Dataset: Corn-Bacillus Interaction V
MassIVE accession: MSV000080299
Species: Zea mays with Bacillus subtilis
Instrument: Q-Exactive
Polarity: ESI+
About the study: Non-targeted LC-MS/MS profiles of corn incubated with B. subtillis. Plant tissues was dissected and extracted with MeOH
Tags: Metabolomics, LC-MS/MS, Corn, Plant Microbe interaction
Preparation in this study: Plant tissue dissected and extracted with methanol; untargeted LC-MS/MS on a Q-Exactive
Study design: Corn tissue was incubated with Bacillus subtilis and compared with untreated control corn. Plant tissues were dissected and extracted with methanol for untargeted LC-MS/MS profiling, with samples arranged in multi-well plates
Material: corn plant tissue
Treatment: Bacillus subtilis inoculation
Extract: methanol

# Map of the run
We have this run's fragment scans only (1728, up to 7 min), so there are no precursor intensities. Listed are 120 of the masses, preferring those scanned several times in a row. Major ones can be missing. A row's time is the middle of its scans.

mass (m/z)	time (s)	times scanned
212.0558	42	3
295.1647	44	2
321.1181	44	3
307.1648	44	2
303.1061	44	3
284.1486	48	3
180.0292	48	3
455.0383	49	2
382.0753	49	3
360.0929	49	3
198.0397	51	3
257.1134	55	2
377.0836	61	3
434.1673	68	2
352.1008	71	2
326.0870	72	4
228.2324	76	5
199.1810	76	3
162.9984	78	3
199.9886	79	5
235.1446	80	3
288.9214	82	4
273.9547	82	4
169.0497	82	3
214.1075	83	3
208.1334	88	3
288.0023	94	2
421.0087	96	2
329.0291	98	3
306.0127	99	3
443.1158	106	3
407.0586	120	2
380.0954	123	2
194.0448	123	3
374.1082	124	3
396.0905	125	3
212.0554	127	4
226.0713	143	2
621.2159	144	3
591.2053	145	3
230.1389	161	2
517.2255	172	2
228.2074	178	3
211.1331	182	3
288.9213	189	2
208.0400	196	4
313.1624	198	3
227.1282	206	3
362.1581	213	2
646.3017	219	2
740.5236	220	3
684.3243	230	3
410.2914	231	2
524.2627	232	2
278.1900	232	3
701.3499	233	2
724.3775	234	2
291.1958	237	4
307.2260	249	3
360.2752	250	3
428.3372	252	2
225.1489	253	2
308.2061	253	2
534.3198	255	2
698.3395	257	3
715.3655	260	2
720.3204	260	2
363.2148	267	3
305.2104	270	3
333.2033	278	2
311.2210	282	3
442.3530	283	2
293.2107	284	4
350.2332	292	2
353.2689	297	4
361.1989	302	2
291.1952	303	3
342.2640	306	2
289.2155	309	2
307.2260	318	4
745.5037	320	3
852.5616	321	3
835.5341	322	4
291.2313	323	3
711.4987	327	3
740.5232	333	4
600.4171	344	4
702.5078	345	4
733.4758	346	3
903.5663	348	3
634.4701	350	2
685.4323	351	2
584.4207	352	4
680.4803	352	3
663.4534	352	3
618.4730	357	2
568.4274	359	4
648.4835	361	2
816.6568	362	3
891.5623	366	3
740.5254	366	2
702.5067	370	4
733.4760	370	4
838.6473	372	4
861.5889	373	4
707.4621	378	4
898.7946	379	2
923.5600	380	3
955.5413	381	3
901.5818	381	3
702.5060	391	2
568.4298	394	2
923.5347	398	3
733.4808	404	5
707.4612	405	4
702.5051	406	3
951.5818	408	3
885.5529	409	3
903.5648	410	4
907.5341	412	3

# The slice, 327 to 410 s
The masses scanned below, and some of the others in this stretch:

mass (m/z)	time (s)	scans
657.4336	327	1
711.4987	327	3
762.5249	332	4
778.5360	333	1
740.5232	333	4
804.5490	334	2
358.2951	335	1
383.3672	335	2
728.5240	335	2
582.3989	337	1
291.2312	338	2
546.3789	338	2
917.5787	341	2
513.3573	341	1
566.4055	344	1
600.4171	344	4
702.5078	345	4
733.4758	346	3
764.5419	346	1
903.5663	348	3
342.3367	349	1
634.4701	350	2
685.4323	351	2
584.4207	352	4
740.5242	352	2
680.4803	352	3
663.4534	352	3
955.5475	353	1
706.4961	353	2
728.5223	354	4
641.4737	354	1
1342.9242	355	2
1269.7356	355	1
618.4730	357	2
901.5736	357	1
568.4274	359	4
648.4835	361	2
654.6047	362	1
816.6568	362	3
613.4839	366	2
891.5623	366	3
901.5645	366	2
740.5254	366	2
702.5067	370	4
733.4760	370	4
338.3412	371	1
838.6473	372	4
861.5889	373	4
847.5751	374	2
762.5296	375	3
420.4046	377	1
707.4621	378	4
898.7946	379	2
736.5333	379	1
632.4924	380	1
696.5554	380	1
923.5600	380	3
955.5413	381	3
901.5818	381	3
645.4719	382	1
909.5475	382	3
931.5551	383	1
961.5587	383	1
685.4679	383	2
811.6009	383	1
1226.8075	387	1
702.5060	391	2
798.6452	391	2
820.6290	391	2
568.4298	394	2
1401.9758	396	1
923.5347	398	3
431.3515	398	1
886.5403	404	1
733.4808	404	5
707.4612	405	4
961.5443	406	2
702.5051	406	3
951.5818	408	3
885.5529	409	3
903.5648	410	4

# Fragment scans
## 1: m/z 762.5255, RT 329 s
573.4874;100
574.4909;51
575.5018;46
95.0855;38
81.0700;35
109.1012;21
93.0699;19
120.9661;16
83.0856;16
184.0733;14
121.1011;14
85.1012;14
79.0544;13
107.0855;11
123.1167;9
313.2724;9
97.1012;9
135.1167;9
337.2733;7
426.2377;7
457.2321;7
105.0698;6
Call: Ion formula probably C38H78NNaO10P+. This ion alone may not settle the call. (p = 0.78).
Assigned peaks:
- 313.2724: C19H37O3+
- 135.1167: C10H15+
- 123.1167: C9H15+
- 121.1011: C9H13+
- 109.1012: C8H13+
- 107.0855: C8H11+
- 105.0698: C8H9+
- 97.1012: C7H13+
- 95.0855: C7H11+
- 93.0699: C7H9+
- 85.1012: C6H13+
- 83.0856: C6H11+
- 81.0700: C6H9+
- 79.0544: C6H7+

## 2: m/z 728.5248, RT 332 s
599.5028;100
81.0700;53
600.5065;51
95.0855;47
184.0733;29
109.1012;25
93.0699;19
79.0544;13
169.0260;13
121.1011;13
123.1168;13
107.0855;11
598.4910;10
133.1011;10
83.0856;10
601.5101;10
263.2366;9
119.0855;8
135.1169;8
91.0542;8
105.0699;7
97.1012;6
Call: Ion formula probably C40H75NO8P+. (p = 0.85).
Assigned peaks:
- 599.5028: C39H67O4+
- 263.2366: C18H31O+
- 184.0733: C5H15NO4P+
- 169.0260: C4H10O5P+
- 135.1169: C10H15+
- 133.1011: C10H13+
- 123.1168: C9H15+
- 121.1011: C9H13+
- 119.0855: C9H11+
- 109.1012: C8H13+
- 107.0855: C8H11+
- 105.0699: C8H9+
- 97.1012: C7H13+
- 95.0855: C7H11+
- 93.0699: C7H9+
- 91.0542: C7H7+
- 83.0856: C6H11+
- 81.0700: C6H9+
- 79.0544: C6H7+

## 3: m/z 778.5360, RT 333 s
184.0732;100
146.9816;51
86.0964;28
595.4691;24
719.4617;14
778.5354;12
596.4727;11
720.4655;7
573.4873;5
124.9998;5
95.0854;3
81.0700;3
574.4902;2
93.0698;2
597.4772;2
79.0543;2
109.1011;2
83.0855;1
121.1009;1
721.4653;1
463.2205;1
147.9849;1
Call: Composition C42H78NNaO8P+; not identified further. (p = 0.97). Class: Glycerophospholipids.
Assigned peaks:
- 778.5354: precursor
- 719.4617: C39H69NaO8P+ (C3H9N lost)
- 146.9816: C2H5NaO4P+
- 86.0964: C5H12N+

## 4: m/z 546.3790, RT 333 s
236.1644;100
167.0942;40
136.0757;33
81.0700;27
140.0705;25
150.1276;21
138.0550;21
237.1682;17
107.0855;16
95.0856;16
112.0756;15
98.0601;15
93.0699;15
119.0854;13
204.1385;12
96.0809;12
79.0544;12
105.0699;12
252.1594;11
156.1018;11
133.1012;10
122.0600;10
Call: Ion formula probably C32H52NO6+. A better scan would help confirm this. (p = 0.76).
Assigned peaks:
- 252.1594: C14H22NO3+
- 236.1644: C14H22NO2+
- 204.1385: C13H18NO+
- 167.0942: C9H13NO2+•
- 156.1018: C8H14NO2+
- 150.1276: C10H16N+
- 140.0705: C7H10NO2+
- 138.0550: C7H8NO2+
- 136.0757: C8H10NO+
- 133.1012: C10H13+
- 122.0600: C7H8NO+
- 119.0854: C9H11+
- 112.0756: C6H10NO+
- 107.0855: C8H11+
- 105.0699: C8H9+
- 98.0601: C5H8NO+
- 96.0809: C6H10N+
- 95.0856: C7H11+
- 93.0699: C7H9+
- 81.0700: C6H9+
- 79.0544: C6H7+

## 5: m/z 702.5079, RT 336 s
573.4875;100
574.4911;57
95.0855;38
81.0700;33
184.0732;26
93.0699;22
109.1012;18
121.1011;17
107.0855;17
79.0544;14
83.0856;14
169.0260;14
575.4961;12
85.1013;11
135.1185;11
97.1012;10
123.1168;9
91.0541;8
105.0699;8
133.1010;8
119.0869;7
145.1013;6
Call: Ion formula probably C38H73NO8P+. (p = 0.68).
Assigned peaks:
- 573.4875: C37H65O4+
- 184.0732: C5H15NO4P+
- 169.0260: C4H10O5P+
- 145.1013: C11H13+
- 133.1010: C10H13+
- 123.1168: C9H15+
- 121.1011: C9H13+
- 109.1012: C8H13+
- 107.0855: C8H11+
- 105.0699: C8H9+
- 97.1012: C7H13+
- 95.0855: C7H11+
- 93.0699: C7H9+
- 91.0541: C7H7+
- 85.1013: C6H13+
- 83.0856: C6H11+
- 81.0700: C6H9+
- 79.0544: C6H7+

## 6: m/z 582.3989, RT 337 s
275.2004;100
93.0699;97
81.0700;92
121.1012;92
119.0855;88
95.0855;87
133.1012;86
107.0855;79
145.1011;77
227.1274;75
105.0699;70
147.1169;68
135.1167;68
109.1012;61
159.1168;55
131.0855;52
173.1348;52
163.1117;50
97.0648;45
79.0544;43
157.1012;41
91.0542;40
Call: Ion formula probably C32H56NO8+. (p = 0.83).
Assigned peaks:
- 275.2004: C18H27O2+
- 227.1274: C12H19O4+
- 163.1117: C11H15O+
- 159.1168: C12H15+
- 157.1012: C12H13+
- 147.1169: C11H15+
- 145.1011: C11H13+
- 135.1167: C10H15+
- 133.1012: C10H13+
- 131.0855: C10H11+
- 121.1012: C9H13+
- 119.0855: C9H11+
- 109.1012: C8H13+
- 107.0855: C8H11+
- 105.0699: C8H9+
- 97.0648: C6H9O+
- 95.0855: C7H11+
- 93.0699: C7H9+
- 91.0542: C7H7+
- 81.0700: C6H9+
- 79.0544: C6H7+

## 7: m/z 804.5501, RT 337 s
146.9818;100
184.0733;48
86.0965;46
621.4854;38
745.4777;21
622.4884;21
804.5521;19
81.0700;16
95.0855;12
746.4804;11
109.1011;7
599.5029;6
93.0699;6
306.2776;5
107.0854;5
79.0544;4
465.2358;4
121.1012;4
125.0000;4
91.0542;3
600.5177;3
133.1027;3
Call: Likely formula C44H80NO8P ([M+Na]+, ion C44H80NNaO8P+). (p = 0.72). Class: Glycerophospholipids.
Assigned peaks:
- 804.5521: precursor
- 746.4804: C41H72NaO8P+•
- 745.4777: C41H71NaO8P+ (C3H9N lost)
- 146.9818: C2H5NaO4P+
- 109.1011: C8H13+
- 107.0854: C8H11+
- 95.0855: C7H11+
- 93.0699: C7H9+
- 86.0965: C5H12N+
- 81.0700: C6H9+
- 79.0544: C6H7+

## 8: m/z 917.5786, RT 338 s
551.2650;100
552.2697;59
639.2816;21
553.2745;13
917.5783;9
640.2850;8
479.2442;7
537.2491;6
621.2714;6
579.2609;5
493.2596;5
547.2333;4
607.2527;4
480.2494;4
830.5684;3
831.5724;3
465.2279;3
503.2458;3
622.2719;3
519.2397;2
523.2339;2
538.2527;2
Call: Ion formula probably C56H77N4O7+. (p = 0.68).
Ranked candidates for C56H76N4O7 [M+H]+:
- 17% C=Cc1c(C)c2cc3nc(c4c5nc(cc6[nH]c(cc1[nH]2)c(C)c6CC)C(C)=C5C(=O)OC4(OC)C(=O)OC)C(CCC(=O)OCC=C(C)CCCC(C)CCCC(C)CCCC(C)C)C3C
- 6% C=Cc1c2[nH]c(c1C)C=C1N=C(C(=C(O)C(=O)OC)C3=NC(=CC4=NC(=C2)C(C)=C4CC)C(C)=C3C(=O)OC)C(CCC(=O)OCC=C(C)CCCC(C)CCCC(C)CCCC(C)C)C1C
- 77% something else
Assigned peaks:
- 917.5783: precursor
- 639.2816: C36H39N4O7+
- 621.2714: C36H37N4O6+
- 579.2609: C34H35N4O5+
- 552.2697: C30H38N3O7+
- 551.2650: C33H35N4O4+
- 547.2333: C33H31N4O4+
- 537.2491: C32H33N4O4+

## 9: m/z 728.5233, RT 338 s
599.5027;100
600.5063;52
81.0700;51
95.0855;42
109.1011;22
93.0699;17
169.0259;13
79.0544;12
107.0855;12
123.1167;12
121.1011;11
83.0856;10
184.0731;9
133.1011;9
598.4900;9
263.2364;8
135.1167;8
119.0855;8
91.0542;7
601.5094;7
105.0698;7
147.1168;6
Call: Likely CCCCCC=CCC=CCCCCCCCC(=O)OCC(COP(=O)(O)OC)OC(=O)CCCCCCCC=CCC=CCCCCC or a close isomer (C40H71O8P, [M+NH4]+). (p = 0.72).
Assigned peaks:
- 599.5027: C39H67O4+
- 263.2364: C18H31O+
- 184.0731: C5H15NO4P+
- 169.0259: C4H10O5P+
- 147.1168: C11H15+
- 135.1167: C10H15+
- 133.1011: C10H13+
- 123.1167: C9H15+
- 121.1011: C9H13+
- 119.0855: C9H11+
- 109.1011: C8H13+
- 107.0855: C8H11+
- 105.0698: C8H9+
- 95.0855: C7H11+
- 93.0699: C7H9+
- 91.0542: C7H7+
- 83.0856: C6H11+
- 81.0700: C6H9+
- 79.0544: C6H7+

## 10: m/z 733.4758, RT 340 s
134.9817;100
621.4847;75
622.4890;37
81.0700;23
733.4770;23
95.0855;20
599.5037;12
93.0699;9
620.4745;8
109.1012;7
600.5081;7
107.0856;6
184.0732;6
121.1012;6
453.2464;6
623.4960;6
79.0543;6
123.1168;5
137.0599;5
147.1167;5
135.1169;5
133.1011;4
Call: Tentatively CCCCCC=CCC=CCCCCCCCC(=O)OCC(COP(=O)(O)OC)OC(=O)CCCCCCCC=CCC=CCCCCC or a related isomer (C40H71O8P, [M+Na]+). A better scan would help confirm this. (p = 0.58).
Assigned peaks:
- 733.4770: precursor
- 147.1167: C11H15+
- 137.0599: C8H9O2+
- 135.1169: C10H15+
- 134.9817: CH5NaO4P+
- 133.1011: C10H13+
- 123.1168: C9H15+
- 121.1012: C9H13+
- 109.1012: C8H13+
- 107.0856: C8H11+
- 95.0855: C7H11+
- 93.0699: C7H9+
- 81.0700: C6H9+
- 79.0543: C6H7+

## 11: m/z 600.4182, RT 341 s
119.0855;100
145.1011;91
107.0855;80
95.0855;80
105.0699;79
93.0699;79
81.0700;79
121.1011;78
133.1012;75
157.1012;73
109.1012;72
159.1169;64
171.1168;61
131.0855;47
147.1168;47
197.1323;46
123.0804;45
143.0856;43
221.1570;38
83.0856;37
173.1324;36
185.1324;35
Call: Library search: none. Formula: undetermined. Small ions: 173.1324 C13H17+, 171.1168 C13H15+, 159.1169 C12H15+, 157.1012 C12H13+, 147.1168 C11H15+, 145.1011 C11H13+, 143.0856 C11H11+, 133.1012 C10H13+, 131.0855 C10H11+, 121.1011 C9H13+, 119.0855 C9H11+, 109.1012 C8H13+, 107.0855 C8H11+, 105.0699 C8H9+, 95.0855 C7H11+, 93.0699 C7H9+, 83.0856 C6H11+, 81.0700 C6H9+.

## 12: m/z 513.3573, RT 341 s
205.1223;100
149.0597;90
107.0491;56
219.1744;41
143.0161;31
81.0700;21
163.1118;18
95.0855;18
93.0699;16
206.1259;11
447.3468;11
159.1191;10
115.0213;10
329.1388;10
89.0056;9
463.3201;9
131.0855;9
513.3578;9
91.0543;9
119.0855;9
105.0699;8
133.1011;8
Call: Composition C32H49O5+; not identified further. (p = 0.98).
Assigned peaks:
- 513.3578: precursor
- 463.3201: C31H43O3+
- 447.3468: C28H47O4+ (C4H2O lost)
- 329.1388: C19H21O5+ (C13H28 lost)
- 219.1744: C15H23O+
- 205.1223: C13H17O2+
- 163.1118: C11H15O+
- 149.0597: C9H9O2+
- 133.1011: C10H13+
- 131.0855: C10H11+
- 119.0855: C9H11+
- 107.0491: C7H7O+
- 105.0699: C8H9+
- 95.0855: C7H11+
- 93.0699: C7H9+
- 91.0543: C7H7+
- 81.0700: C6H9+

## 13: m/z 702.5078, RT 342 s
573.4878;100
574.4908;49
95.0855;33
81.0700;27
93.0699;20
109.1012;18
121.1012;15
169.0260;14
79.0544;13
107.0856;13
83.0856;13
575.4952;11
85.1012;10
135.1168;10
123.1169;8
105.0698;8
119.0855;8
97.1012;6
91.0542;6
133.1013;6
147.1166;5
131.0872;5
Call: Ion formula probably C38H73NO8P+. (p = 0.68).
Ranked candidates for C38H69O8P [M+NH4]+:
- 13% CCC=CCC=CCC=CCCCCCCCC(=O)OC(COC(=O)CCCCCCCCCCCCCCC)COP(=O)(O)OC
- 87% something else
Assigned peaks:
- 573.4878: C37H65O4+
- 169.0260: C4H10O5P+
- 147.1166: C11H15+
- 135.1168: C10H15+
- 133.1013: C10H13+
- 123.1169: C9H15+
- 121.1012: C9H13+
- 119.0855: C9H11+
- 109.1012: C8H13+
- 107.0856: C8H11+
- 105.0698: C8H9+
- 97.1012: C7H13+
- 95.0855: C7H11+
- 93.0699: C7H9+
- 91.0542: C7H7+
- 85.1012: C6H13+
- 83.0856: C6H11+
- 81.0700: C6H9+
- 79.0544: C6H7+

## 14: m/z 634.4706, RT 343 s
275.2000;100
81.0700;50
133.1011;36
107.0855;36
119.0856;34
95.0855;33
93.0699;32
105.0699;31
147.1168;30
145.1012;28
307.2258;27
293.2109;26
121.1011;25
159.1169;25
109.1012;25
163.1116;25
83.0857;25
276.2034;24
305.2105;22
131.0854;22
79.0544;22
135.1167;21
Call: Ion formula probably C37H64NO7+. (p = 0.60).
Assigned peaks:
- 307.2258: C19H31O3+
- 305.2105: C19H29O3+
- 293.2109: C18H29O3+
- 275.2000: C18H27O2+
- 163.1116: C11H15O+
- 159.1169: C12H15+
- 147.1168: C11H15+
- 145.1012: C11H13+
- 135.1167: C10H15+
- 133.1011: C10H13+
- 131.0854: C10H11+
- 121.1011: C9H13+
- 119.0856: C9H11+
- 109.1012: C8H13+
- 107.0855: C8H11+
- 105.0699: C8H9+
- 95.0855: C7H11+
- 93.0699: C7H9+
- 83.0857: C6H11+
- 81.0700: C6H9+
- 79.0544: C6H7+

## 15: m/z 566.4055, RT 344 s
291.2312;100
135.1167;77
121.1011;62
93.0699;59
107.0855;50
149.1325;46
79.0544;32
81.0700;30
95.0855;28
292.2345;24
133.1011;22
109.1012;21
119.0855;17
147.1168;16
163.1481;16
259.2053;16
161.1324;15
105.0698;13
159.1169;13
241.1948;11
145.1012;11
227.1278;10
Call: Likely formula C32H52O7 ([M+NH4]+, ion C32H56NO7+). (p = 0.96).
Assigned peaks:
- 291.2312: C19H31O2+
- 259.2053: C18H27O+
- 241.1948: C18H25+
- 227.1278: C12H19O4+
- 163.1481: C12H19+
- 161.1324: C12H17+
- 159.1169: C12H15+
- 149.1325: C11H17+
- 147.1168: C11H15+
- 145.1012: C11H13+
- 135.1167: C10H15+
- 133.1011: C10H13+
- 121.1011: C9H13+
- 119.0855: C9H11+
- 109.1012: C8H13+
- 107.0855: C8H11+
- 105.0698: C8H9+
- 95.0855: C7H11+
- 93.0699: C7H9+
- 81.0700: C6H9+
- 79.0544: C6H7+

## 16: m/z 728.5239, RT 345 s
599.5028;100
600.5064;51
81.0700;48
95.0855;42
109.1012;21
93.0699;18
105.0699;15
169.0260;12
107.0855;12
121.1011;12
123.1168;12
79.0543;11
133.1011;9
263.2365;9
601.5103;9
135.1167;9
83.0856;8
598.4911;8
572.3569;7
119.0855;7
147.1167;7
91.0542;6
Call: Likely CCCCCC=CCC=CCCCCCCCC(=O)OCC(COP(=O)(O)OC)OC(=O)CCCCCCCC=CCC=CCCCCC or a close isomer (C40H71O8P, [M+NH4]+). (p = 0.72).
Assigned peaks:
- 599.5028: C39H67O4+
- 263.2365: C18H31O+
- 169.0260: C4H10O5P+
- 147.1167: C11H15+
- 135.1167: C10H15+
- 133.1011: C10H13+
- 123.1168: C9H15+
- 121.1011: C9H13+
- 119.0855: C9H11+
- 109.1012: C8H13+
- 107.0855: C8H11+
- 105.0699: C8H9+
- 95.0855: C7H11+
- 93.0699: C7H9+
- 91.0542: C7H7+
- 83.0856: C6H11+
- 81.0700: C6H9+
- 79.0543: C6H7+

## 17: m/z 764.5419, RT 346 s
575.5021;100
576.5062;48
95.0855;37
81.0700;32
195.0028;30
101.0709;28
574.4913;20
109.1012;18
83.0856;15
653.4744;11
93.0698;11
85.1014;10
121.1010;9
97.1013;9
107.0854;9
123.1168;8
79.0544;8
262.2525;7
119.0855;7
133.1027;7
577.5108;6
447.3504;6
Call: Lipid: PG 34:2 (C40H75O10P, [M+NH4]+). Sum composition; the individual chains are not resolved.
Assigned peaks:
- 653.4744: C34H70O9P+ (C6H9NO lost)
- 575.5021: C37H67O4+
- 262.2525: C18H32N+
- 123.1168: C9H15+
- 121.1010: C9H13+
- 119.0855: C9H11+
- 109.1012: C8H13+
- 107.0854: C8H11+
- 97.1013: C7H13+
- 95.0855: C7H11+
- 93.0698: C7H9+
- 85.1014: C6H13+
- 83.0856: C6H11+
- 81.0700: C6H9+
- 79.0544: C6H7+

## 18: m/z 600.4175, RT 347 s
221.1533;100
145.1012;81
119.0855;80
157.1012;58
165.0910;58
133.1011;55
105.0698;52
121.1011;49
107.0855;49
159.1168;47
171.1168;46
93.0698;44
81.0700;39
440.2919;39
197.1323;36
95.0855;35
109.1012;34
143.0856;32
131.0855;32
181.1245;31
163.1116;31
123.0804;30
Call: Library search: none. Formula: undetermined. Small ions: 171.1168 C13H15+, 159.1168 C12H15+, 157.1012 C12H13+, 145.1012 C11H13+, 143.0856 C11H11+, 133.1011 C10H13+, 131.0855 C10H11+, 121.1011 C9H13+, 119.0855 C9H11+, 109.1012 C8H13+, 107.0855 C8H11+, 105.0698 C8H9+, 95.0855 C7H11+, 93.0698 C7H9+, 81.0700 C6H9+.

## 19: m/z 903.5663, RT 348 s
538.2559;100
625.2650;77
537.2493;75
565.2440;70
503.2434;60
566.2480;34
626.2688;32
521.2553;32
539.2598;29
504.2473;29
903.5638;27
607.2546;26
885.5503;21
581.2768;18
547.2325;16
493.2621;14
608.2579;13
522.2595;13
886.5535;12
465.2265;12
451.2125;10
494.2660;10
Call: Ion formula probably C55H75N4O7+. A better scan would help confirm this. (p = 0.77).
Ranked candidates for C55H74N4O7 [M+H]+:
- 10% C=Cc1c(C)c2cc3nc(c4c5nc(cc6[nH]c(cc1[nH]2)c(C)c6CC)C(C)=C5C(=O)OC4(O)C(=O)OC)C(CCC(=O)OCC=C(C)CCCC(C)CCCC(C)CCCC(C)C)C3C
- 90% something else
Assigned peaks:
- 903.5638: precursor
- 885.5503: C55H73N4O6+ (H2O lost)
- 625.2650: C35H37N4O7+
- 607.2546: C35H35N4O6+
- 581.2768: C34H37N4O5+
- 565.2440: C33H33N4O5+
- 547.2325: C33H31N4O4+
- 537.2493: C32H33N4O4+

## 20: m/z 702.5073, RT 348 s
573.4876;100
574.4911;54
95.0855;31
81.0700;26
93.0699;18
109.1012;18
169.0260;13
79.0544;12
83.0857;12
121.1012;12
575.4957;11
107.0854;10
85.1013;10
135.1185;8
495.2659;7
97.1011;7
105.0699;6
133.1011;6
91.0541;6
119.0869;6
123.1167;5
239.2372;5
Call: Ion formula probably C38H73NO8P+. (p = 0.68).
Assigned peaks:
- 573.4876: C37H65O4+
- 239.2372: C16H31O+
- 169.0260: C4H10O5P+
- 133.1011: C10H13+
- 123.1167: C9H15+
- 121.1012: C9H13+
- 109.1012: C8H13+
- 107.0854: C8H11+
- 105.0699: C8H9+
- 97.1011: C7H13+
- 95.0855: C7H11+
- 93.0699: C7H9+
- 91.0541: C7H7+
- 85.1013: C6H13+
- 83.0857: C6H11+
- 81.0700: C6H9+
- 79.0544: C6H7+

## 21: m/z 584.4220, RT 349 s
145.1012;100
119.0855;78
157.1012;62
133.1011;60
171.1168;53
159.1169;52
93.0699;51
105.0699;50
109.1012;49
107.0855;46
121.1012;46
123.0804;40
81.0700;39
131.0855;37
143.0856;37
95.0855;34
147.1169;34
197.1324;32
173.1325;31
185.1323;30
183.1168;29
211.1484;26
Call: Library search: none. Formula: undetermined. Small ions: 173.1325 C13H17+, 171.1168 C13H15+, 159.1169 C12H15+, 157.1012 C12H13+, 147.1169 C11H15+, 145.1012 C11H13+, 143.0856 C11H11+, 133.1011 C10H13+, 131.0855 C10H11+, 121.1012 C9H13+, 119.0855 C9H11+, 109.1012 C8H13+, 107.0855 C8H11+, 105.0699 C8H9+, 95.0855 C7H11+, 93.0699 C7H9+, 81.0700 C6H9+.

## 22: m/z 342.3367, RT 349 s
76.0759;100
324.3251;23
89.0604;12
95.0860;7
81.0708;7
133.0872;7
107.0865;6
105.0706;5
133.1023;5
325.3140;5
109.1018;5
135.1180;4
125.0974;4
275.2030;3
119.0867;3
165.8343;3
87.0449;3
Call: Likely formula C21H43NO2 ([M+H]+, ion C21H44NO2+). (p = 0.98). Class: Fatty Acyls.
Ranked candidates for C21H43NO2 [M+H]+:
- 10% N-(2-hydroxypropyl)octadecanamide, CCCCCCCCCCCCCCCCCC(=O)NCC(C)O
- 90% something else
Assigned peaks:
- 324.3251: C21H42NO+ (H2O lost)
- 133.1023: C10H13+
- 109.1018: C8H13+
- 107.0865: C8H11+
- 105.0706: C8H9+
- 95.0860: C7H11+
- 81.0708: C6H9+
- 76.0759: C3H10NO+

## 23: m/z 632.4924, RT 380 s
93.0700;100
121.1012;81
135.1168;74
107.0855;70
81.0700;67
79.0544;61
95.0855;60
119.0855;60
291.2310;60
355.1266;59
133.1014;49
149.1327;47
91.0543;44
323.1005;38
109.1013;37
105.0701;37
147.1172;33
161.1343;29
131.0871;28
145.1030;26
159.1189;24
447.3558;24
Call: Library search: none. Formula: undetermined. Small ions: 149.1327 C11H17+, 147.1172 C11H15+, 135.1168 C10H15+, 133.1014 C10H13+, 121.1012 C9H13+, 119.0855 C9H11+, 109.1013 C8H13+, 107.0855 C8H11+, 105.0701 C8H9+, 95.0855 C7H11+, 93.0700 C7H9+, 91.0543 C7H7+, 81.0700 C6H9+, 79.0544 C6H7+.

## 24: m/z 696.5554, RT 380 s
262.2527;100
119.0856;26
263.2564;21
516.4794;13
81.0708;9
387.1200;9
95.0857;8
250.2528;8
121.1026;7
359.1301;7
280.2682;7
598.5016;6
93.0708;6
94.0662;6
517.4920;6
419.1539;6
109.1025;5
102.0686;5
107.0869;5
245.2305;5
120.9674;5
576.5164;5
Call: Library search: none. Formula: undetermined. Small ions: 119.0856 C9H11+, 95.0857 C7H11+, 94.0662 C6H8N+, 93.0708 C7H9+, 81.0708 C6H9+.

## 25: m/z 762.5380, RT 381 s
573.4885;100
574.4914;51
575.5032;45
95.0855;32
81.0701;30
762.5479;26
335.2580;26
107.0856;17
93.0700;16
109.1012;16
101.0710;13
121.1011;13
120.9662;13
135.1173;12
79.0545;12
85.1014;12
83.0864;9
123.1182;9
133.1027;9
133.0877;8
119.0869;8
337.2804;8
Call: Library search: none. Formula: undetermined. Small ions: 135.1173 C10H15+, 121.1011 C9H13+, 109.1012 C8H13+, 107.0856 C8H11+, 101.0710 C4H9N2O+, 95.0855 C7H11+, 93.0700 C7H9+, 85.1014 C6H13+, 83.0864 C6H11+, 81.0701 C6H9+, 79.0545 C6H7+.

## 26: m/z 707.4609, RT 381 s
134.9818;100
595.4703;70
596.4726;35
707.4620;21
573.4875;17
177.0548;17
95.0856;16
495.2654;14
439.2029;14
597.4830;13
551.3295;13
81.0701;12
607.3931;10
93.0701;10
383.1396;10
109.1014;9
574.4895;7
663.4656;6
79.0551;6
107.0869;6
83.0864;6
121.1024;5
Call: Ion formula probably C38H69NaO8P+. A better scan would help confirm this. (p = 0.78).
Ranked candidates for C38H69O8P [M+Na]+:
- 12% CCC=CCC=CCC=CCCCCCCCC(=O)OC(COC(=O)CCCCCCCCCCCCCCC)COP(=O)(O)OC
- 4% CCCC=CCC=CCCCCCCCC(=O)OC(COC(=O)CCCCCCCC=CCCCCCCCC)COP(=O)(O)OC
- 4% CCC=CCC=CCC=CCCCCCCCCCC(=O)OC(COC(=O)CCCCCCCCCCCCC)COP(=O)(O)OC
- 80% something else
Assigned peaks:
- 707.4620: precursor
- 597.4830: C37H66NaO4+ (CH3O4P lost)
- 177.0548: C10H9O3+
- 134.9818: CH5NaO4P+
- 109.1014: C8H13+
- 95.0856: C7H11+
- 93.0701: C7H9+
- 83.0864: C6H11+
- 81.0701: C6H9+
- 79.0551: C6H7+

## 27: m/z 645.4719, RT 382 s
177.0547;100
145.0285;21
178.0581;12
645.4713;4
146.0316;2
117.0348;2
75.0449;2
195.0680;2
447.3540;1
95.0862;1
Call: Ion formula probably C39H65O7+. (p = 0.87).
Assigned peaks:
- 645.4713: precursor
- 177.0547: C10H9O3+
- 145.0285: C9H5O2+

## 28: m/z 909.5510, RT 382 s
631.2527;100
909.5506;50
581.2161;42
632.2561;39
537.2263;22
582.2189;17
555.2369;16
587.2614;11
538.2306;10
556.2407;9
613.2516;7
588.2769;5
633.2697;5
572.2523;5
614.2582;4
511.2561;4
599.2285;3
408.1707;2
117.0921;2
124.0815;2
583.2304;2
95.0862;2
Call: Ion formula probably C55H74N4NaO6+. This ion alone may not settle the call. (p = 0.69).
Assigned peaks:
- 909.5506: precursor
- 588.2769: C38H38NO5+
- 581.2161: C34H30N4NaO4+

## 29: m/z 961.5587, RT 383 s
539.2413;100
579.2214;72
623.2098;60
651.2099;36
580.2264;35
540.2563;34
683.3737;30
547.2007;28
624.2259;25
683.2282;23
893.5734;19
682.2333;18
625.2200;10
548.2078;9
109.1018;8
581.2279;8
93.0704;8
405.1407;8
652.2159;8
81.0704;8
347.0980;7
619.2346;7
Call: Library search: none. Formula: undetermined. Small ions: 109.1018 C8H13+, 93.0704 C7H9+, 81.0704 C6H9+.

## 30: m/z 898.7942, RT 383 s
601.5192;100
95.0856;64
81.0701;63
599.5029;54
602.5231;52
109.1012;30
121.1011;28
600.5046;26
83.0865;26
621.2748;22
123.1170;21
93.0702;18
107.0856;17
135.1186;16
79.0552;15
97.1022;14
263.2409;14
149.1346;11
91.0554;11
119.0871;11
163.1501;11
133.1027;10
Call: Ion formula probably C57H104NO6+.
Assigned peaks:
- 602.5231: C39H70O4+•
- 601.5192: C39H69O4+
- 599.5029: C39H67O4+
- 123.1170: C9H15+
- 121.1011: C9H13+
- 109.1012: C8H13+
- 107.0856: C8H11+
- 97.1022: C7H13+
- 95.0856: C7H11+
- 93.0702: C7H9+
- 83.0865: C6H11+
- 81.0701: C6H9+
- 79.0552: C6H7+

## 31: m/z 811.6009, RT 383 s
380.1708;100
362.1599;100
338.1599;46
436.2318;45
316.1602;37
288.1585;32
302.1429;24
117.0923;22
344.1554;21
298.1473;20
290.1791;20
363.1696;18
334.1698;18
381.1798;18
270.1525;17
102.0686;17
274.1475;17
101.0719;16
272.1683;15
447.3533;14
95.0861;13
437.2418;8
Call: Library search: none. Formula: undetermined. Small ions: 101.0719 C4H9N2O+, 95.0861 C7H11+.

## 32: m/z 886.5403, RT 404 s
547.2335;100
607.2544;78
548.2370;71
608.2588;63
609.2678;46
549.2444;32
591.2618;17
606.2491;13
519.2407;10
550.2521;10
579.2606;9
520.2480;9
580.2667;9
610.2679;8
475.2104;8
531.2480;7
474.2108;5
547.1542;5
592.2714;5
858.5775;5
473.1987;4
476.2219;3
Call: Ion formula probably C55H72N3O7+. This ion alone may not settle the call. (p = 0.51).
Assigned peaks:
- 607.2544: C37H37NO7+•
- 606.2491: C37H36NO7+
- 592.2714: C37H38NO6+
- 591.2618: C37H37NO6+•
- 580.2667: C36H38NO6+
- 550.2521: C30H36N3O7+
- 549.2444: C30H35N3O7+•
- 548.2370: C30H34N3O7+
- 531.2480: C31H35N2O6+
- 520.2480: C34H34NO4+
- 475.2104: C29H31O6+

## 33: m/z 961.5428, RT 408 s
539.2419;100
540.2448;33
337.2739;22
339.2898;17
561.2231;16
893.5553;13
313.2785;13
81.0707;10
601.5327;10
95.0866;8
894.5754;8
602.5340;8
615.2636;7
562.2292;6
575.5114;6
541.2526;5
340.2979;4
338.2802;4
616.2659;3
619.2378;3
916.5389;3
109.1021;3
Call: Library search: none. Formula: undetermined. Small ions: 95.0866 C7H11+, 81.0707 C6H9+.

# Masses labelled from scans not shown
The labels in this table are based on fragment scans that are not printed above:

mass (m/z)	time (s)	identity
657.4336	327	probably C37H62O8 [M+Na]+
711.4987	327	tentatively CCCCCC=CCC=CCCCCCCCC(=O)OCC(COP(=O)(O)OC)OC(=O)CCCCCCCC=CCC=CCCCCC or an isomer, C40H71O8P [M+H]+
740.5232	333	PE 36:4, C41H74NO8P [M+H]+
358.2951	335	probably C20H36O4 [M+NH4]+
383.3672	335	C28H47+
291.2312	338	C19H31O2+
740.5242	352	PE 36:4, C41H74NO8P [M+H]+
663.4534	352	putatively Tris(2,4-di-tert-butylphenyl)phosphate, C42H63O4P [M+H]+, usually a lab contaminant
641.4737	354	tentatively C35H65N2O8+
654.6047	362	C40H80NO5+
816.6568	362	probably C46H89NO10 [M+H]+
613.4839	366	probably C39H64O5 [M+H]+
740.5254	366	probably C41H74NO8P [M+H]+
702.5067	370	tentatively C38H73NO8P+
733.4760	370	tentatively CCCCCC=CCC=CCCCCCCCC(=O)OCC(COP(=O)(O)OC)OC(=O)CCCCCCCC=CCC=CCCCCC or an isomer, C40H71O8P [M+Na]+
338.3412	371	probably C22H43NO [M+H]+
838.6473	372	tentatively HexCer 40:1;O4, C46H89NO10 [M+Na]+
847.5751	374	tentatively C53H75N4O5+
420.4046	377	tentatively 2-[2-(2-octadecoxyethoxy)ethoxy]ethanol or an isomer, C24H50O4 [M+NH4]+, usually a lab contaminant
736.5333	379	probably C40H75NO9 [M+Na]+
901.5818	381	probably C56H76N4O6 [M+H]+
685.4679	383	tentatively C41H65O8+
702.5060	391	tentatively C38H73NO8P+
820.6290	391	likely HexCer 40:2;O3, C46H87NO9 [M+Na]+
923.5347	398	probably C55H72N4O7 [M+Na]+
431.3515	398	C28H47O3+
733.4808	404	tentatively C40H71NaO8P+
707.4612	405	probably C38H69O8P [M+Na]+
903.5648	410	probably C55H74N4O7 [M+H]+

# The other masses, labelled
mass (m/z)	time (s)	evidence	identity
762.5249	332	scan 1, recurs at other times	tentatively C38H78NNaO10P+ (perhaps background, or a peak's tail)
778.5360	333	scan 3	C42H78NNaO8P+
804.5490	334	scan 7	probably C44H80NO8P [M+Na]+
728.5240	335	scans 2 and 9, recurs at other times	likely CCCCCC=CCC=CCCCCCCCC(=O)OCC(COP(=O)(O)OC)OC(=O)CCCCCCCC=CCC=CCCCCC or an isomer, C40H71O8P [M+NH4]+ (perhaps background, or a peak's tail)
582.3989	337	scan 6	tentatively C32H56NO8+
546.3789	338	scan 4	tentatively C32H52NO6+
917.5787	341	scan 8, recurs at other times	tentatively C56H77N4O7+ (perhaps background, or a peak's tail)
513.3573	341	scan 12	C32H49O5+
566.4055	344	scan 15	probably C32H52O7 [M+NH4]+
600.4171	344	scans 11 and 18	unknown
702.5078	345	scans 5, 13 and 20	tentatively C38H73NO8P+
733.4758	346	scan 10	tentatively CCCCCC=CCC=CCCCCCCCC(=O)OCC(COP(=O)(O)OC)OC(=O)CCCCCCCC=CCC=CCCCCC or an isomer, C40H71O8P [M+Na]+
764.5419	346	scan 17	PG 34:2 or its isomer BMP, C40H75O10P [M+NH4]+
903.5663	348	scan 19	tentatively C55H75N4O7+
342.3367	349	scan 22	probably C21H43NO2 [M+H]+
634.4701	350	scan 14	tentatively C37H64NO7+
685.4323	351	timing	probably [M+Na]+ of the molecule that gives 663.4534 (putatively Tris(2,4-di-tert-butylphenyl)phosphate), usually a lab contaminant
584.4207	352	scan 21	unknown
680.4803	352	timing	probably [M+NH4]+ of the molecule that gives 663.4534 (putatively Tris(2,4-di-tert-butylphenyl)phosphate), usually a lab contaminant
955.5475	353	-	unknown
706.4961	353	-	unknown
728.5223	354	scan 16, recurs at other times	likely CCCCCC=CCC=CCCCCCCCC(=O)OCC(COP(=O)(O)OC)OC(=O)CCCCCCCC=CCC=CCCCCC or an isomer, C40H71O8P [M+NH4]+ (perhaps background, or a peak's tail)
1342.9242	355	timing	probably [2M+NH4]+ of the molecule that gives 663.4534 (putatively Tris(2,4-di-tert-butylphenyl)phosphate), usually a lab contaminant
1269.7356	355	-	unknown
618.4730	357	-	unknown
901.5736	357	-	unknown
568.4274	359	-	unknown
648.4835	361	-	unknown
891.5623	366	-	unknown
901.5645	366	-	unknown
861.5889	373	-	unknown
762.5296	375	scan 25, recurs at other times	unknown (perhaps background, or a peak's tail)
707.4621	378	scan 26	tentatively C38H69NaO8P+
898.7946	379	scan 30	tentatively C57H104NO6+
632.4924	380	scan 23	unknown
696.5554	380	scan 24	unknown
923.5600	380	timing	probably [M+Na]+ of the molecule that gives 901.5818 (C56H76N4O6)
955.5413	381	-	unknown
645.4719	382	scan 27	tentatively C39H65O7+
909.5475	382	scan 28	tentatively C55H74N4NaO6+
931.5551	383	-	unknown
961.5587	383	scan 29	unknown
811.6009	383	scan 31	unknown
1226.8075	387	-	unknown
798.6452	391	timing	probably [M+H]+ of the molecule that gives 820.6290 (likely HexCer 40:2;O3)
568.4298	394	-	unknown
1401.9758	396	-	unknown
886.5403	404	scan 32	tentatively C55H72N3O7+
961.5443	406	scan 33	unknown
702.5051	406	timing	probably [M+NH4]+ of the molecule that gives 707.4612 (C38H69O8P)
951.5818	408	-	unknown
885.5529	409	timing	probably [M+H-H2O]+ of the molecule that gives 903.5648 (C55H74N4O7)

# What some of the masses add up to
- At 352 s, 4 masses probably come from one molecule, putatively Tris(2,4-di-tert-butylphenyl)phosphate (C42H63O4P), usually a lab contaminant: 663.4534 [M+H]+, 685.4323 [M+Na]+, 680.4803 [M+NH4]+ and 1342.9242 [2M+NH4]+.
- At 381 s, 2 masses probably come from one molecule, C56H76N4O6: 901.5818 [M+H]+ and 923.5600 [M+Na]+.
- At 391 s, 2 masses probably come from one molecule, likely HexCer 40:2;O3 (C46H87NO9): 820.6290 [M+Na]+ and 798.6452 [M+H]+.
- At 405 s, 2 masses probably come from one molecule, C38H69O8P: 707.4612 [M+Na]+ and 702.5051 [M+NH4]+.
- At 410 s, 2 masses probably come from one molecule, C55H74N4O7: 903.5648 [M+H]+ and 885.5529 [M+H-H2O]+.